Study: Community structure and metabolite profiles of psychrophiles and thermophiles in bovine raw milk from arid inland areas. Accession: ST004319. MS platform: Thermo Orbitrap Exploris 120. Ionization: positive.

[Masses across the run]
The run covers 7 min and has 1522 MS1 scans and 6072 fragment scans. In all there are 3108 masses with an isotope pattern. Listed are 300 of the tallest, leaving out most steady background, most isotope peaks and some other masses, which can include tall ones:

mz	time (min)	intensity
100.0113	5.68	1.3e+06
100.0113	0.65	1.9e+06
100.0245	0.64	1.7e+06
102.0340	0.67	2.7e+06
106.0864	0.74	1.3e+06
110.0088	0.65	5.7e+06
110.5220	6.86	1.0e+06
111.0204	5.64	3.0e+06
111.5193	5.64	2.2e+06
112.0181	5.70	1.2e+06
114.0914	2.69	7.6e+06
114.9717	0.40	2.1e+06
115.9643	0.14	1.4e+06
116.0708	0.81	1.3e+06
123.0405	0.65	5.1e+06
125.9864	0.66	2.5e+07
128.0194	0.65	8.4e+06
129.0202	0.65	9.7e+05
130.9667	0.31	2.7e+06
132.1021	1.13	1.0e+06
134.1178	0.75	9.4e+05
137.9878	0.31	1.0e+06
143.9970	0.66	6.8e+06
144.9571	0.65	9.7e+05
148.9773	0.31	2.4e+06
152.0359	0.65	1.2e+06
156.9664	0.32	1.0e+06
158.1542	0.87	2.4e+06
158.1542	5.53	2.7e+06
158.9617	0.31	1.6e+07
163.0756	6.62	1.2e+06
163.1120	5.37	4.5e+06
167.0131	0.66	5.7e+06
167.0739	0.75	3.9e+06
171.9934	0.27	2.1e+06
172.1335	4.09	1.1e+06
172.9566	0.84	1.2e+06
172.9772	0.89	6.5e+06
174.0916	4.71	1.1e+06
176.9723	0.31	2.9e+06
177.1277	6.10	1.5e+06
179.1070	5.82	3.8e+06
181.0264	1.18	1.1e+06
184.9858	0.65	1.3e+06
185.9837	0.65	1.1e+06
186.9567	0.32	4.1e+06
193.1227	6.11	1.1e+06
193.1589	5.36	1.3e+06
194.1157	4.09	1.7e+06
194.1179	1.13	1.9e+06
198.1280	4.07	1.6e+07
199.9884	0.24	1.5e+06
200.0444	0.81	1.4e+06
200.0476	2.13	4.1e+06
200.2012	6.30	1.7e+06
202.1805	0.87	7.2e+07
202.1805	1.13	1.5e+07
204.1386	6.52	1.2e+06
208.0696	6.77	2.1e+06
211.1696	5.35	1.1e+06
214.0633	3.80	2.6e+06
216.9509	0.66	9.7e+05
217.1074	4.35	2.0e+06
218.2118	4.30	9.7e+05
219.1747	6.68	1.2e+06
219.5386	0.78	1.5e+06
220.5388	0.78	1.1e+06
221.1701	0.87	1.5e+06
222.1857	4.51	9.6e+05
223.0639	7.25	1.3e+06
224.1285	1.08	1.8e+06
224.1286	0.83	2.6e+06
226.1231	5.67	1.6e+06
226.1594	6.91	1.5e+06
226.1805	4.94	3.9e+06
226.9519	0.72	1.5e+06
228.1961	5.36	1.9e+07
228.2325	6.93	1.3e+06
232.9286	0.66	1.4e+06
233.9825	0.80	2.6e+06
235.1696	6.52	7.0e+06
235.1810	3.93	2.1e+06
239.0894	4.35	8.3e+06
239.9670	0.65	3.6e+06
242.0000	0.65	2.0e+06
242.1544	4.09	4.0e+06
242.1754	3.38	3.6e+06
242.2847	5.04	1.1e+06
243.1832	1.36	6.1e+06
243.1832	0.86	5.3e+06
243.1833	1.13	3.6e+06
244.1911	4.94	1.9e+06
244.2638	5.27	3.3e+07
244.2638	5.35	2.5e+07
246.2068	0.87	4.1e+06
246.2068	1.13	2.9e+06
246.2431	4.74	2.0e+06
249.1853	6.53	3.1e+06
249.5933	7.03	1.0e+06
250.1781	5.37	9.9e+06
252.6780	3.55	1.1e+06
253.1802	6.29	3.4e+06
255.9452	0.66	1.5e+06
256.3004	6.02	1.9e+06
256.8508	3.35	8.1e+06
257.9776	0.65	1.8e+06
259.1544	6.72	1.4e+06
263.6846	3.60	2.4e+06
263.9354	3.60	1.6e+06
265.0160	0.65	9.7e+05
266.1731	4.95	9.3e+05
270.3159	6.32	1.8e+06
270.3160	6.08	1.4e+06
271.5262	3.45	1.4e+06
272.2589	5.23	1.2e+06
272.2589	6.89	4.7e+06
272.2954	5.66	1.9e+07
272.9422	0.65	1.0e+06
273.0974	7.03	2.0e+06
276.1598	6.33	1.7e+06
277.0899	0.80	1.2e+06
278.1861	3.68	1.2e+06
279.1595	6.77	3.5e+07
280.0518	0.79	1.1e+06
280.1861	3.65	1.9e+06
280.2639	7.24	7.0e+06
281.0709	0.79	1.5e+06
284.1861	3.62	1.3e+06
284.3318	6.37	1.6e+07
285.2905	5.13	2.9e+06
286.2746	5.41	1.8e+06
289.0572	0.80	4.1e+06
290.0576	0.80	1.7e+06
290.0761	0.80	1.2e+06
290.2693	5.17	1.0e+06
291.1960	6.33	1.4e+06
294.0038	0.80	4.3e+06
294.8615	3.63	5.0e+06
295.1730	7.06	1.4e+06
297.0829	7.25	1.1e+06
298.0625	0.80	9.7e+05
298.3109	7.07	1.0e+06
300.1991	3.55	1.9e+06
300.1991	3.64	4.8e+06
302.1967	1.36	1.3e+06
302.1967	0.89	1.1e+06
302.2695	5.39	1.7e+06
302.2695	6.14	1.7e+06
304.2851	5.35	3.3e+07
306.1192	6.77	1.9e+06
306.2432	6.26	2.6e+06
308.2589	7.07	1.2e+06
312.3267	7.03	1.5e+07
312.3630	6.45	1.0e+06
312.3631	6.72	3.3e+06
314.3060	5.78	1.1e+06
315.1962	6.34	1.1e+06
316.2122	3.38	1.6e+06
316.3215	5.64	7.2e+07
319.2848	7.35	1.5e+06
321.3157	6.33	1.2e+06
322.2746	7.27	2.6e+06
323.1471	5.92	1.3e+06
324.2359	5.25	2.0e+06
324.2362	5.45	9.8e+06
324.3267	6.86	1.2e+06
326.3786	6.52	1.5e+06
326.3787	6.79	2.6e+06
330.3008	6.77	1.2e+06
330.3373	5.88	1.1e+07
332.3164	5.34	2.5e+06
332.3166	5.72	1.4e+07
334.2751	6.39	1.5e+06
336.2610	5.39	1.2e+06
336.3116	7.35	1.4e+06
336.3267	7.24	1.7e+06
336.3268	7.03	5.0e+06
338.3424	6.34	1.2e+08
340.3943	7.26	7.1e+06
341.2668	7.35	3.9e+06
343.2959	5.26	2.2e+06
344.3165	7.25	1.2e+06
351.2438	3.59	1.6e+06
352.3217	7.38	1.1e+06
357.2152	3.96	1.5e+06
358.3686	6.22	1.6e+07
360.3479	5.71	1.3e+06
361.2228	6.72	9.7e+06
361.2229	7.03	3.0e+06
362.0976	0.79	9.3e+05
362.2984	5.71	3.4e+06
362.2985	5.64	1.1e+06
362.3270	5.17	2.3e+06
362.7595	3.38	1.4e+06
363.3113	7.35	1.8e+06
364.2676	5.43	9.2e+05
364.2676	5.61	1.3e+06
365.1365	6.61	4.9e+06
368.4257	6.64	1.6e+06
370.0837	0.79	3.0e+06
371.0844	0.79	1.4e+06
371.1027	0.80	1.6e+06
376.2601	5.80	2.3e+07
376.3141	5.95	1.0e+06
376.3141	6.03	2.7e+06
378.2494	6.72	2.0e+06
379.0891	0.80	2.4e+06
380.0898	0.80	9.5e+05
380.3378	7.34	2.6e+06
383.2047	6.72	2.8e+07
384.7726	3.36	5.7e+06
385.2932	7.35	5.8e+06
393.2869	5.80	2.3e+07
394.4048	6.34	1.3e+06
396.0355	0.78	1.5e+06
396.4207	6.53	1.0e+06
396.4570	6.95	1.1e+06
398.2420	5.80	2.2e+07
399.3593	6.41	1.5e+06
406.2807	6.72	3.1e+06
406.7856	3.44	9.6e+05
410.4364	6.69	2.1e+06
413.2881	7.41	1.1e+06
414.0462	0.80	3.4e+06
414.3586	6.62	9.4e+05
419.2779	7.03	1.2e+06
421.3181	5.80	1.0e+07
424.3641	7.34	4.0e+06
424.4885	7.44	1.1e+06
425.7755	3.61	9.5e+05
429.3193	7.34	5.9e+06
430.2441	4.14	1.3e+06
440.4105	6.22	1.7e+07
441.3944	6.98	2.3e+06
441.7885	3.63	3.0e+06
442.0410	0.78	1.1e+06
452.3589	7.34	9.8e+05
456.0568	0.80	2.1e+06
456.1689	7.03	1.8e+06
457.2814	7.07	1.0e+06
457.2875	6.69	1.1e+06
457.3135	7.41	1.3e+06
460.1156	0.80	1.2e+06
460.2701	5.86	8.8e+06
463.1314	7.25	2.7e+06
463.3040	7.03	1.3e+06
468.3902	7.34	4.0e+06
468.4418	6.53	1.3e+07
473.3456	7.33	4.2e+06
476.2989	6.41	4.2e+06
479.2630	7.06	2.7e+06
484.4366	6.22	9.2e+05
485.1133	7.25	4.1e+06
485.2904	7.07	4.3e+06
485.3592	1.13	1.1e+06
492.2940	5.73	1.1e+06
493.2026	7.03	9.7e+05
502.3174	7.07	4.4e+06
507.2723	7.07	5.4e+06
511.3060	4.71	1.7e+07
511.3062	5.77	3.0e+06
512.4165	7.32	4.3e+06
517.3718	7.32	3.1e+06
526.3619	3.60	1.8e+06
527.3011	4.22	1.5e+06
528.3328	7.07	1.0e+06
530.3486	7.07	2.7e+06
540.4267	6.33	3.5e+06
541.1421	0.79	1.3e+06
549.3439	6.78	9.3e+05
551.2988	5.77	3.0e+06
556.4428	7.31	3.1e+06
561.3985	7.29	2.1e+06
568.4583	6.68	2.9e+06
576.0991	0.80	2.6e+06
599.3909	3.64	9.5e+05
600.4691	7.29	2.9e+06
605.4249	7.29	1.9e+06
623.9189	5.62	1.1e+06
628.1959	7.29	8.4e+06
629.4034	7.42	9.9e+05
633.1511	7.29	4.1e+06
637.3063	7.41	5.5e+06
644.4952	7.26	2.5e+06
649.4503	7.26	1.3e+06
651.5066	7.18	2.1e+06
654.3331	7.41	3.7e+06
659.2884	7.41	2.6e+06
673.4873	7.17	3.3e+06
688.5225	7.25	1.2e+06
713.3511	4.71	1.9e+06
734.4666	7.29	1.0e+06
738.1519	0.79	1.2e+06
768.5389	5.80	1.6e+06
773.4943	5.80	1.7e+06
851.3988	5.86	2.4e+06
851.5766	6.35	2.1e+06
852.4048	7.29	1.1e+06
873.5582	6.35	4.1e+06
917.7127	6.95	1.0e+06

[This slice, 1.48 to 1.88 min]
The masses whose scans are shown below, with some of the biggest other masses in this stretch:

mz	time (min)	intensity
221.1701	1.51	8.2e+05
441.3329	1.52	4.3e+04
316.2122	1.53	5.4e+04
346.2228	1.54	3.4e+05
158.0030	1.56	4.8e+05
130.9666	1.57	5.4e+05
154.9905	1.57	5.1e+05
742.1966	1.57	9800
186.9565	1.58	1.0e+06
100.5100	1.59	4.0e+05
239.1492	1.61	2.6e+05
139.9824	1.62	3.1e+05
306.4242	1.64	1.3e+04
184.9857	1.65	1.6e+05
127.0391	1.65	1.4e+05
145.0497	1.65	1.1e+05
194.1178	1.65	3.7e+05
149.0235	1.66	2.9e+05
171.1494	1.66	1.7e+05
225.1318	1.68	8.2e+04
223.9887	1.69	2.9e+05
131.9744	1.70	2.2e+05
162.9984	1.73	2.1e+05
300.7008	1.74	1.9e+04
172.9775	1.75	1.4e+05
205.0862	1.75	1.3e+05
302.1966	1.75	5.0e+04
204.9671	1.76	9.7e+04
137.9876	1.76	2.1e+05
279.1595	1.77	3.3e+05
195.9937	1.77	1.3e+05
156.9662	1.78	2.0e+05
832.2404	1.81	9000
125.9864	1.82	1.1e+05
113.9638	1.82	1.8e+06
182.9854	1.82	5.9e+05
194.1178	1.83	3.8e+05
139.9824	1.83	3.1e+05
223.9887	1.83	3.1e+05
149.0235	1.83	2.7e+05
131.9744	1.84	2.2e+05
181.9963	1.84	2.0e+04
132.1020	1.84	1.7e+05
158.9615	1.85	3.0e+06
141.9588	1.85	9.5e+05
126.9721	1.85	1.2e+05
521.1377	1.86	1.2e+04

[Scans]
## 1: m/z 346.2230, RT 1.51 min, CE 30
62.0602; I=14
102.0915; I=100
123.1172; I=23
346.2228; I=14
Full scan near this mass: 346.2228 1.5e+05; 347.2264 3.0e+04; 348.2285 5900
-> Ion C17H32NO6+, likely [M+H]+ of C17H31NO6; structure open.
Candidates for C17H31NO6 [M+H]+, with the chance of each:
CC1(C)CC(OC(=O)CCC(=O)OCCO)CC(C)(C)N1CCO (in silico), p=16%
CC1(C)CC(OCCOC(=O)CCC(=O)O)CC(C)(C)N1CCO (in silico), p=5%
other, p=79%
Assigned peaks:
62.0602: C2H8NO+
102.0915: C5H12NO+
123.1172: C9H15+
346.2228: C17H32NO6+ precursor

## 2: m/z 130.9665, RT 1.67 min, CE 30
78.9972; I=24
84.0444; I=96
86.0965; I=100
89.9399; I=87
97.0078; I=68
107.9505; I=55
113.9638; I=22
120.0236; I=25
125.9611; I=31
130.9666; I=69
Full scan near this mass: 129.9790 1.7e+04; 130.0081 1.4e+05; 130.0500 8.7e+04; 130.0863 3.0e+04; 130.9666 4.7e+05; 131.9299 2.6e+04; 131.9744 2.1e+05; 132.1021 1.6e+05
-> No confident match or formula.

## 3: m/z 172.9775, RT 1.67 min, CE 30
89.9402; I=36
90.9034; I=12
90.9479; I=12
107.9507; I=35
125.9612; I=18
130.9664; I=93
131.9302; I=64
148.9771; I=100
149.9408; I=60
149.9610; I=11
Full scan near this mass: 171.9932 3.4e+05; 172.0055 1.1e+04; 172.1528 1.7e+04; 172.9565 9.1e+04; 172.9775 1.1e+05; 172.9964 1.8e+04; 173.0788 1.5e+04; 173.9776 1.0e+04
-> Likely inorganic or metal-containing ion. The spectrum may be mixed.

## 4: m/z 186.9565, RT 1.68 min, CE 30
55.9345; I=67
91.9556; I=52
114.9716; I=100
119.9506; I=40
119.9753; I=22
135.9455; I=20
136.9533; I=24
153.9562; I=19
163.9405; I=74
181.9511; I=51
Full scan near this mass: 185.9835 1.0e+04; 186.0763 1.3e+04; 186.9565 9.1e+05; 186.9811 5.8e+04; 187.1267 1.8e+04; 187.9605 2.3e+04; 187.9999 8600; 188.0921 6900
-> Likely inorganic or metal-containing ion.

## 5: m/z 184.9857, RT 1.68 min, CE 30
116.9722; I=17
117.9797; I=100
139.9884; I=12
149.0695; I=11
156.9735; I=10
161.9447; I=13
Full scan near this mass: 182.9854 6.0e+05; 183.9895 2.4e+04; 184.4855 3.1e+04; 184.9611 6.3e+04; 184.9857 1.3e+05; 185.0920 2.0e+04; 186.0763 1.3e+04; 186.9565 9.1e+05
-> Likely inorganic or metal-containing ion. The spectrum may be mixed.

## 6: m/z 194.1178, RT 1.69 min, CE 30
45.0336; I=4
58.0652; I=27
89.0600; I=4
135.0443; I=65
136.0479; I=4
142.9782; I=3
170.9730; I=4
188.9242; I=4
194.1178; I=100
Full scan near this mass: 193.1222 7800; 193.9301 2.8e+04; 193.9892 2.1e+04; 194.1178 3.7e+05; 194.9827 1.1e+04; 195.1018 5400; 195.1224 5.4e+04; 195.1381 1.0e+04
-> Tentatively (4-carboxyphenyl)methyl-trimethylazanium, C[N+](C)(C)Cc1ccc(C(=O)O)cc1 (C11H16NO2, [M]+).
Candidates for C11H16NO2 [M]+, with the chance of each:
(4-carboxyphenyl)methyl-trimethylazanium, C[N+](C)(C)Cc1ccc(C(=O)O)cc1, p=55%
(3-carboxyphenyl)methyl-trimethylazanium, C[N+](C)(C)Cc1cccc(C(=O)O)c1, p=6%
other, p=39%
Assigned peaks:
45.0336: C2H5O+
58.0652: C3H8N+
135.0443: C8H7O2+
194.1178: C11H16NO2+ precursor

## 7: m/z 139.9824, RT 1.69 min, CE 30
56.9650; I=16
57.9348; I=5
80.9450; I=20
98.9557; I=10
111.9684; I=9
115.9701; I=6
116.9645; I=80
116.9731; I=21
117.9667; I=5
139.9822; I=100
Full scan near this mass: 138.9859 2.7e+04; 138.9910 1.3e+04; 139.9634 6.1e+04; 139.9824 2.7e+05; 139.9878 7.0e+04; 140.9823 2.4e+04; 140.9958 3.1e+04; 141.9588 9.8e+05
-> Likely inorganic or metal-containing ion.

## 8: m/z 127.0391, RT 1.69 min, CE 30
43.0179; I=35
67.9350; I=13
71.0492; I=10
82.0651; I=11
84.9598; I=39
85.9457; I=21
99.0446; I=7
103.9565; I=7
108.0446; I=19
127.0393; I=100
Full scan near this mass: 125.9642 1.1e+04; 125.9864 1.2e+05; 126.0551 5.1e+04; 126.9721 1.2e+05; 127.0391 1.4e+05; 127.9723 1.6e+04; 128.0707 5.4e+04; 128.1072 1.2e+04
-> Composition C6H7O3+; not identified further. The spectrum may be mixed.

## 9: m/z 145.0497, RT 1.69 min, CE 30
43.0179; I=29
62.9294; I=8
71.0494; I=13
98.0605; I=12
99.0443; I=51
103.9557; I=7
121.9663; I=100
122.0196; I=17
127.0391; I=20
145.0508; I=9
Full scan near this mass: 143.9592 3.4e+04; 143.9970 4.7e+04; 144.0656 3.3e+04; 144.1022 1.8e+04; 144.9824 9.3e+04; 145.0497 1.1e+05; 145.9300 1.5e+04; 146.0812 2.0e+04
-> Composition C6H9O4+; not identified further. Some main peaks are unassigned, so the spectrum may be mixed.

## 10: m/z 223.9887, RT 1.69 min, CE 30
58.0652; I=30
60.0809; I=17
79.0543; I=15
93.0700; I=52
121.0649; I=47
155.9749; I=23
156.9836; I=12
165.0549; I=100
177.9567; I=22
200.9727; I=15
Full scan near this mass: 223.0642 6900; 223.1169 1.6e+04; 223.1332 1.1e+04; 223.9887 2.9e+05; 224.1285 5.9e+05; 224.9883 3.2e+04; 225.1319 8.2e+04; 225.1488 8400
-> Not annotated. The spectrum may be mixed.

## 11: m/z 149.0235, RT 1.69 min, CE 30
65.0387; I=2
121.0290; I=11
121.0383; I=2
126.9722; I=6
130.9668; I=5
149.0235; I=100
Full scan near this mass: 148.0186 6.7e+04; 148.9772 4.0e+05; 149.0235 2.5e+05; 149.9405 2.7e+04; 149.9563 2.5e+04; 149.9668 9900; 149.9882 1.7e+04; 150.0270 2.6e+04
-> Composition C8H5O3+; not identified further. The spectrum may be mixed.

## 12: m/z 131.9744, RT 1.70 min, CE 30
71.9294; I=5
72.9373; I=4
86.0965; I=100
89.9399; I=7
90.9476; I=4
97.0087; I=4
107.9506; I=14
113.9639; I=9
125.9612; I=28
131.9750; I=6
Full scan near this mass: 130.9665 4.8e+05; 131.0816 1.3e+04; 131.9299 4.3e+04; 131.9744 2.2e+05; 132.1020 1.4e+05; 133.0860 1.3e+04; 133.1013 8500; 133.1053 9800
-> Likely iron adduct ion: FeC2H6NO2+. This scan alone may not settle the call.

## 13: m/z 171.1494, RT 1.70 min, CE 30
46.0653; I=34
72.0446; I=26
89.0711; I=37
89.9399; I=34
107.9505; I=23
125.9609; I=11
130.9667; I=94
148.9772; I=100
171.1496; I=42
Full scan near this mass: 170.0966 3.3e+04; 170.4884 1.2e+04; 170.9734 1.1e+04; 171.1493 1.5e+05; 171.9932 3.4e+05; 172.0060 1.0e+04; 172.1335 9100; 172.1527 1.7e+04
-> Tentative composition C9H19N2O+. Some main peaks are unassigned, so the spectrum may be mixed.

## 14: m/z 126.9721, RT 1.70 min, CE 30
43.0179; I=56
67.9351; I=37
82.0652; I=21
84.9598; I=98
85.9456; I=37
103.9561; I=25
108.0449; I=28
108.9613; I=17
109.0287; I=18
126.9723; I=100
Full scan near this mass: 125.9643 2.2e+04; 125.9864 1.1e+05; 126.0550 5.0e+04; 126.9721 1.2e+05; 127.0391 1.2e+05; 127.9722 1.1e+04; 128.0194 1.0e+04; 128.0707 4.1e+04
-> Likely inorganic or metal-containing ion. This scan alone may not settle the call. The spectrum may be mixed.

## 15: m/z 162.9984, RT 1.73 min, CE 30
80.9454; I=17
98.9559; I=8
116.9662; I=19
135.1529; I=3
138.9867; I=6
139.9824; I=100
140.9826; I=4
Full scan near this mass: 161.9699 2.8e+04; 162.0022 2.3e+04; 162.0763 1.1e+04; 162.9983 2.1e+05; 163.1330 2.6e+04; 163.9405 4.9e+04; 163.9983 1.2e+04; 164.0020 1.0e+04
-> Likely inorganic or metal-containing ion.

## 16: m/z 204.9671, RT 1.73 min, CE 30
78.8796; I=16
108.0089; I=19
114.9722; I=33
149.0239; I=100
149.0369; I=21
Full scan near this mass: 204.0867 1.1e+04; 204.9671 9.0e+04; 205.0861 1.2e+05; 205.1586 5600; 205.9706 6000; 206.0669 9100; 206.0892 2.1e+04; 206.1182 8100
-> Likely inorganic or metal-containing ion. This scan alone may not settle the call. The spectrum may be mixed.

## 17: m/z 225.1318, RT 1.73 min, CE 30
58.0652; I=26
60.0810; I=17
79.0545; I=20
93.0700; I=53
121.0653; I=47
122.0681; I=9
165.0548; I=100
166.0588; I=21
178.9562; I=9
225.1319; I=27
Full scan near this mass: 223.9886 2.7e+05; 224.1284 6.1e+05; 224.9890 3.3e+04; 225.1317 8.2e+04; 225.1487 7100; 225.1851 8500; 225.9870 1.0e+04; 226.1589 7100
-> Composition C12H18NO3+; not identified further. The selected precursor is its M+1 isotope peak.

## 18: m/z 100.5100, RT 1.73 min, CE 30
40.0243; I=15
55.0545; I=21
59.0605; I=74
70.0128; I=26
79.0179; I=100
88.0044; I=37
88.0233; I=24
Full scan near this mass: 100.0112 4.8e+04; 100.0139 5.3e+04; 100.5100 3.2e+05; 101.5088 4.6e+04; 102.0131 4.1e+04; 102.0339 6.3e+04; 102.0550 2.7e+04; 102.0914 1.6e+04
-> No annotation.

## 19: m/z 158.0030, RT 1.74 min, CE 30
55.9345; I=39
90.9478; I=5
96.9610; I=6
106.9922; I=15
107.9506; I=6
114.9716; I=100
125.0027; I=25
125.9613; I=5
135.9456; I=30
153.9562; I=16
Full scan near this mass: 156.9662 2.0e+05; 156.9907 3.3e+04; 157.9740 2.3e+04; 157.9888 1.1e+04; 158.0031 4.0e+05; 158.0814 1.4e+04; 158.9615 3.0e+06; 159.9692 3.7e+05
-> Likely inorganic or metal-containing ion.

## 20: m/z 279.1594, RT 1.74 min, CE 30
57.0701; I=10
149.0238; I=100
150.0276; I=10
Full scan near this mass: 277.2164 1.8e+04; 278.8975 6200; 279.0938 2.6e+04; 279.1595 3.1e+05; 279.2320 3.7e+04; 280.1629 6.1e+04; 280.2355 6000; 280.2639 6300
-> Ion C16H23O4+, likely [M+H]+ of C16H22O4; structure open.
Assigned peaks:
57.0701: C4H9+
149.0238: C8H5O3+

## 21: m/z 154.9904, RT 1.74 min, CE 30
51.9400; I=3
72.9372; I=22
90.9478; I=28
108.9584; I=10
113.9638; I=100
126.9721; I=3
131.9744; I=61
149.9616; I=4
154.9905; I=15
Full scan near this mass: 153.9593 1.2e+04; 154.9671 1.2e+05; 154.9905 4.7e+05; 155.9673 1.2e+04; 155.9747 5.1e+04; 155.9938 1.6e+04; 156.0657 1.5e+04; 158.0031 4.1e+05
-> Likely inorganic or metal-containing ion.

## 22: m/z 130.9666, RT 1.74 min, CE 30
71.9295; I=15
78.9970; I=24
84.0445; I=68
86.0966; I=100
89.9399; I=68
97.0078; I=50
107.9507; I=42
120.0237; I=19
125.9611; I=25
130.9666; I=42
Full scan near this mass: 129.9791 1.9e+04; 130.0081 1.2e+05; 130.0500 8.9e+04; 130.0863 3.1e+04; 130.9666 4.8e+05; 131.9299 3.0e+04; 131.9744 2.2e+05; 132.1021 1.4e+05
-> Unknown.

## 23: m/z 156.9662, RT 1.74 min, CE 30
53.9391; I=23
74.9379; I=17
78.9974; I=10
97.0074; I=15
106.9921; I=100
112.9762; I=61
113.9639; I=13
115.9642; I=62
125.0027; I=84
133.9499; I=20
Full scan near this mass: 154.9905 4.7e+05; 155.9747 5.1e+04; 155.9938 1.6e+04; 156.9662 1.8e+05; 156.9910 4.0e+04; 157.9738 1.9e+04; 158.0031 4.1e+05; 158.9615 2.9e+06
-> Likely inorganic or metal-containing ion.

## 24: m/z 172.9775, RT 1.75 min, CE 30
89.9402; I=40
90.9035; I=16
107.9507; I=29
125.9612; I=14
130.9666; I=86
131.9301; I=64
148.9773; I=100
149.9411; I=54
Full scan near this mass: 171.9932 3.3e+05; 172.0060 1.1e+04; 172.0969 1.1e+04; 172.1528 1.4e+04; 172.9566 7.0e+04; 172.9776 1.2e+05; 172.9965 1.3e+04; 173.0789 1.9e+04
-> Likely inorganic or metal-containing ion.

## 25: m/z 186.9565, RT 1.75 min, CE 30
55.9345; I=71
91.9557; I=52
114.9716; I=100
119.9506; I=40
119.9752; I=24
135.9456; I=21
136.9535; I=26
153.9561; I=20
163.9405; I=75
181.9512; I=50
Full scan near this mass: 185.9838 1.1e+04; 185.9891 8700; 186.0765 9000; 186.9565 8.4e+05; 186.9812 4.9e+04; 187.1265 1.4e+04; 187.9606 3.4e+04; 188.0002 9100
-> Likely inorganic or metal-containing ion.

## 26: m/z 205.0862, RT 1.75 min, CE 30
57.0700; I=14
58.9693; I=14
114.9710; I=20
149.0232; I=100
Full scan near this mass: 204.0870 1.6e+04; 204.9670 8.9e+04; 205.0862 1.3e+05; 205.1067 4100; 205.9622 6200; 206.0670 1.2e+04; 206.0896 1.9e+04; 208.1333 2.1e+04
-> Composition C12H13O3+; not identified further.
Assigned peaks:
57.0700: C4H9+
149.0232: C8H5O3+

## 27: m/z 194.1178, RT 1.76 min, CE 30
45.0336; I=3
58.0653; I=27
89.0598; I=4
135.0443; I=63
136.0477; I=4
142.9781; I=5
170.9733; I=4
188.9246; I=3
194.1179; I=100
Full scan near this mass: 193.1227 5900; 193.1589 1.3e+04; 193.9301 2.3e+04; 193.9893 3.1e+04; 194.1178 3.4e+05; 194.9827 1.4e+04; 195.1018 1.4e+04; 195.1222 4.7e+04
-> Tentatively (4-carboxyphenyl)methyl-trimethylazanium, C[N+](C)(C)Cc1ccc(C(=O)O)cc1 (C11H16NO2, [M]+).
Candidates for C11H16NO2 [M]+, with the chance of each:
(4-carboxyphenyl)methyl-trimethylazanium, C[N+](C)(C)Cc1ccc(C(=O)O)cc1, p=55%
(3-carboxyphenyl)methyl-trimethylazanium, C[N+](C)(C)Cc1cccc(C(=O)O)c1, p=6%
other, p=39%
Assigned peaks:
45.0336: C2H5O+
58.0653: C3H8N+
135.0443: C8H7O2+
194.1179: C11H16NO2+ precursor

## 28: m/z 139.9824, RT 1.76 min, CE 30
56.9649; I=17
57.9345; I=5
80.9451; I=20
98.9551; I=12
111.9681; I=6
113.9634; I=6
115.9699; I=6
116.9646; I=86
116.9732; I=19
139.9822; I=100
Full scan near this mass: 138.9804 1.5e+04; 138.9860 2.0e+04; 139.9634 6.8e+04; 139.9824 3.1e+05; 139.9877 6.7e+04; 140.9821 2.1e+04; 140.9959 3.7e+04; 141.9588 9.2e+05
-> Likely inorganic or metal-containing ion.

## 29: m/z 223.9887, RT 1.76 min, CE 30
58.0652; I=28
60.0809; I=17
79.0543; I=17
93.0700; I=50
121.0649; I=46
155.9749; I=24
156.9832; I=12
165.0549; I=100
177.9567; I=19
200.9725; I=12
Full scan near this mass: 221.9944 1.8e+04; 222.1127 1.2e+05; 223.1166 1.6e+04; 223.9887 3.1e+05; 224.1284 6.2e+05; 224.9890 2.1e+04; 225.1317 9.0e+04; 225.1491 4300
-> No confident match or formula. The spectrum may be mixed.

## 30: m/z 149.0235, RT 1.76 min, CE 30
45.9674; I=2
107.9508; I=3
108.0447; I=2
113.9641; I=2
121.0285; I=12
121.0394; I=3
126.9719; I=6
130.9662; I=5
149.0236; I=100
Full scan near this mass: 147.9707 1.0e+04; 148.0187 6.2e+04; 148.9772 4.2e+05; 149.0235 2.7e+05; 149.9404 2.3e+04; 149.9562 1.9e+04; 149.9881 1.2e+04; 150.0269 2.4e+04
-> Tentative composition C8H5O3+. The spectrum may be mixed.

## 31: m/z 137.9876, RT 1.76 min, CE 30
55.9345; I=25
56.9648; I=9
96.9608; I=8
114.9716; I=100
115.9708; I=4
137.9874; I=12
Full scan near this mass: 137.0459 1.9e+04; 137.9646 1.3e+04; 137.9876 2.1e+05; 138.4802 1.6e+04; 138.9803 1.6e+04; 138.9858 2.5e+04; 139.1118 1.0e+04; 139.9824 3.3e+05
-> Likely inorganic or metal-containing ion.

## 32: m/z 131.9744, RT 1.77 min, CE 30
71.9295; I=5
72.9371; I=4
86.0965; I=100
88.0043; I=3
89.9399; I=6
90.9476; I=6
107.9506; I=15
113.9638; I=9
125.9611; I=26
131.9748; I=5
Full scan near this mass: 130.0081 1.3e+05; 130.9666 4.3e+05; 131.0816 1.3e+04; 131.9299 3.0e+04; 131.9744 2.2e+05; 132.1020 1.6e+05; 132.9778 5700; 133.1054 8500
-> Likely iron adduct ion: FeC2H6NO2+. This scan alone may not settle the call.

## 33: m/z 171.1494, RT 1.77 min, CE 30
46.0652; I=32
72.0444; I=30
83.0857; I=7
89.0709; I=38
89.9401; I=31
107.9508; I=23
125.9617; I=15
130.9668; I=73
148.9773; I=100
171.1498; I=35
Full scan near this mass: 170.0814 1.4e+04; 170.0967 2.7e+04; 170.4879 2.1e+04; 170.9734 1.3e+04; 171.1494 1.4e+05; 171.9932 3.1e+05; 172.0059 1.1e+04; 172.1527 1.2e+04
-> Tentative composition C9H19N2O+. Some main peaks are unassigned, so the spectrum may be mixed.

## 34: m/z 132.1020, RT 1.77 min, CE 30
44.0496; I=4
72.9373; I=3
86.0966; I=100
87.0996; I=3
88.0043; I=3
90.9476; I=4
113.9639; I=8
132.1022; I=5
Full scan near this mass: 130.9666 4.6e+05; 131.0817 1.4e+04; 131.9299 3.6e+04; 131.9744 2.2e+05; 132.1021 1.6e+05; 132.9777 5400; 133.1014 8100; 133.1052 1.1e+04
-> Tentatively Isoleucine, CCC(C)C(N)C(=O)O or a related isomer (C6H13NO2, [M+H]+). This scan alone may not settle the call. The spectrum may be mixed.
Assigned peaks:
86.0966: C5H12N+
132.1022: C6H14NO2+ precursor

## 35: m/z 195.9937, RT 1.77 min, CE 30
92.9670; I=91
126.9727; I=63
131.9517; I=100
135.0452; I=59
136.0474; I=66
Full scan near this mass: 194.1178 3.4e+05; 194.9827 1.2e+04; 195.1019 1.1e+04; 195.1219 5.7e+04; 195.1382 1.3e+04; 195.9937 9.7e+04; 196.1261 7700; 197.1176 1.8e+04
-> Likely inorganic or metal-containing ion. This scan alone may not settle the call.

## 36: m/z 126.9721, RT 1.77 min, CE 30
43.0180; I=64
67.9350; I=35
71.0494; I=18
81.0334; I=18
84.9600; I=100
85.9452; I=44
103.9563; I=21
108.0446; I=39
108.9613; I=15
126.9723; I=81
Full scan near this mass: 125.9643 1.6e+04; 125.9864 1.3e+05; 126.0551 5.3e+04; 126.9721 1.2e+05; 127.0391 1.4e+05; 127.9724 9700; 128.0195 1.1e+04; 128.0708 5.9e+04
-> Likely inorganic or metal-containing ion. The spectrum may be mixed.

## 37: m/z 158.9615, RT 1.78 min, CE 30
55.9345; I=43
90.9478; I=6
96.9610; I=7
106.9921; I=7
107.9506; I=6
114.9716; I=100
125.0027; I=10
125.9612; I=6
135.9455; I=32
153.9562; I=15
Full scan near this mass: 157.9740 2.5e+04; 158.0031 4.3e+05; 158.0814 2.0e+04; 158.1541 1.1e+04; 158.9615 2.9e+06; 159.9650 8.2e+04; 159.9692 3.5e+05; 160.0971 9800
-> Likely salt cluster ion.

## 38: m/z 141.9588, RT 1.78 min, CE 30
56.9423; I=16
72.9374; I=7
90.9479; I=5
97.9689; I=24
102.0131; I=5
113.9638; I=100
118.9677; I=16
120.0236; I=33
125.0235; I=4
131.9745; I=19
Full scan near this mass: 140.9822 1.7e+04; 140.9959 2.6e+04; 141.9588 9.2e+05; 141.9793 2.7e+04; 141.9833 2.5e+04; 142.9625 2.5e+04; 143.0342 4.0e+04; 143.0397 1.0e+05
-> Likely inorganic or metal-containing ion.

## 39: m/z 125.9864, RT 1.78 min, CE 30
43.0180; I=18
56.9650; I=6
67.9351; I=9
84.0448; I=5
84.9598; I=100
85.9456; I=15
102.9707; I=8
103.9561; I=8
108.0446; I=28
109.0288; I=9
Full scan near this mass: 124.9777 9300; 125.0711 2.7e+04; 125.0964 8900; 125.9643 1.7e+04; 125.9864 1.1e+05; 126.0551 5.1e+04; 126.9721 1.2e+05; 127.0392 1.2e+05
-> Likely inorganic or metal-containing ion.

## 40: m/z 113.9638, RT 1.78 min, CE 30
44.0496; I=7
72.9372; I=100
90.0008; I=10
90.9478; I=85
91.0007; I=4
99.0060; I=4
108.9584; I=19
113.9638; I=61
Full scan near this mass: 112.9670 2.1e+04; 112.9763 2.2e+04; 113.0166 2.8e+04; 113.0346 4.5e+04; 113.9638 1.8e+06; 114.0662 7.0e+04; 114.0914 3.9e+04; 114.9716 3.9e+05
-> Likely iron adduct ion: FeC2H4NO+.

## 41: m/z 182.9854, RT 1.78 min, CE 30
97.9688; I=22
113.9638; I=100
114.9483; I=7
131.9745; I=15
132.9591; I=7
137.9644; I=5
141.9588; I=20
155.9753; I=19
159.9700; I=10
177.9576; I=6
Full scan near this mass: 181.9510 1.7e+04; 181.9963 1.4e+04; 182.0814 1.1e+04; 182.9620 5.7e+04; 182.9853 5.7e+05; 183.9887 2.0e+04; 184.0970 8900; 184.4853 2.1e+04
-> Likely inorganic or metal-containing ion.

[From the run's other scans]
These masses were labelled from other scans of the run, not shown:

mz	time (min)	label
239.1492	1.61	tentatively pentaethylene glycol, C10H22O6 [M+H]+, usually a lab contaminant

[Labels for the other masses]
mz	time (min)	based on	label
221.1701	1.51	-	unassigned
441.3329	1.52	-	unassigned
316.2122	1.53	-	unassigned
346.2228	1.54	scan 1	probably C17H31NO6 [M+H]+
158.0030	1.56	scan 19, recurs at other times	probably an inorganic or metal-containing ion (perhaps background, or a peak's tail)
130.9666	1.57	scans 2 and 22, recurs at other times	unassigned (perhaps background, or a peak's tail)
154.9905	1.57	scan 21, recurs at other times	probably an inorganic or metal-containing ion (perhaps background, or a peak's tail)
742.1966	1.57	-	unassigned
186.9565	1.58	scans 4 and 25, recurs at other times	probably an inorganic or metal-containing ion (perhaps background, or a peak's tail)
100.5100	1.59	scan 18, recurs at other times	unassigned (perhaps background, or a peak's tail)
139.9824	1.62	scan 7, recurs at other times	probably an inorganic or metal-containing ion (perhaps background, or a peak's tail)
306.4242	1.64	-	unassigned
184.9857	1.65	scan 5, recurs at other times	probably an inorganic or metal-containing ion (perhaps background, or a peak's tail)
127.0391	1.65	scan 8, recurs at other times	probably C6H7O3+ (the spectrum may be mixed) (perhaps background, or a peak's tail)
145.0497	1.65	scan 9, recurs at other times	probably C6H9O4+ (the spectrum may be mixed) (perhaps background, or a peak's tail)
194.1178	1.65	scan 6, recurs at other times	tentatively (4-carboxyphenyl)methyl-trimethylazanium, C11H16NO2 [M]+, usually a lab contaminant (perhaps background, or a peak's tail)
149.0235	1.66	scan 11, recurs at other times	probably C8H5O3+ (the spectrum may be mixed) (perhaps background, or a peak's tail)
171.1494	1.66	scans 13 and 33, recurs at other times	tentatively C9H19N2O+ (the spectrum may be mixed) (perhaps background, or a peak's tail)
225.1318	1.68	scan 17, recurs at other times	perhaps an isotope peak of C12H18NO3+ (perhaps background, or a peak's tail)
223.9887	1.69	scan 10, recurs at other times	unassigned (perhaps background, or a peak's tail)
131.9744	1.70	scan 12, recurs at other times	probably an iron adduct ion (perhaps background, or a peak's tail)
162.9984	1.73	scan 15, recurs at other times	probably an inorganic or metal-containing ion (perhaps background, or a peak's tail)
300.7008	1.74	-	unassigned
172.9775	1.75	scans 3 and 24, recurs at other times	probably an inorganic or metal-containing ion (perhaps background, or a peak's tail)
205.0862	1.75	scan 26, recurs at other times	C12H13O3+ (perhaps background, or a peak's tail)
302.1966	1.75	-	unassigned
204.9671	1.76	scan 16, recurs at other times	probably an inorganic or metal-containing ion (perhaps background, or a peak's tail)
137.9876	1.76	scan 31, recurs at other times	probably an inorganic or metal-containing ion (perhaps background, or a peak's tail)
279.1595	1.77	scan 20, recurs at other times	probably C16H22O4 [M+H]+ (perhaps background, or a peak's tail)
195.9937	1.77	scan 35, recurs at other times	probably an inorganic or metal-containing ion (perhaps background, or a peak's tail)
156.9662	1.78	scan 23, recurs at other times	probably an inorganic or metal-containing ion (perhaps background, or a peak's tail)
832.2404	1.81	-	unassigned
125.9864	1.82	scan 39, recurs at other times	probably an inorganic or metal-containing ion (perhaps background, or a peak's tail)
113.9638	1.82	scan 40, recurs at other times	probably an iron adduct ion (perhaps background, or a peak's tail)
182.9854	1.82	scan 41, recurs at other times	probably an inorganic or metal-containing ion (perhaps background, or a peak's tail)
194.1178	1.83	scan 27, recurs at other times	tentatively (4-carboxyphenyl)methyl-trimethylazanium, C11H16NO2 [M]+, usually a lab contaminant (perhaps background, or a peak's tail)
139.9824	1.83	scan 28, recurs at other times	probably an inorganic or metal-containing ion (perhaps background, or a peak's tail)
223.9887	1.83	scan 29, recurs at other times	unassigned (perhaps background, or a peak's tail)
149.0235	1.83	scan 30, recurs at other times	tentatively C8H5O3+ (the spectrum may be mixed) (perhaps background, or a peak's tail)
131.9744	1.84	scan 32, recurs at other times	probably an iron adduct ion (perhaps background, or a peak's tail)
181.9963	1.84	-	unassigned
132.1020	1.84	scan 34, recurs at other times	tentatively Isoleucine or an isomer, C6H13NO2 [M+H]+ (the spectrum may be mixed) (perhaps background, or a peak's tail)
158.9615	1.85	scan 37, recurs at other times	probably a salt cluster ion (perhaps background, or a peak's tail)
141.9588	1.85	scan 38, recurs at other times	probably an inorganic or metal-containing ion (perhaps background, or a peak's tail)
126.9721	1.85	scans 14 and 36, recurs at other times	probably an inorganic or metal-containing ion (perhaps background, or a peak's tail)
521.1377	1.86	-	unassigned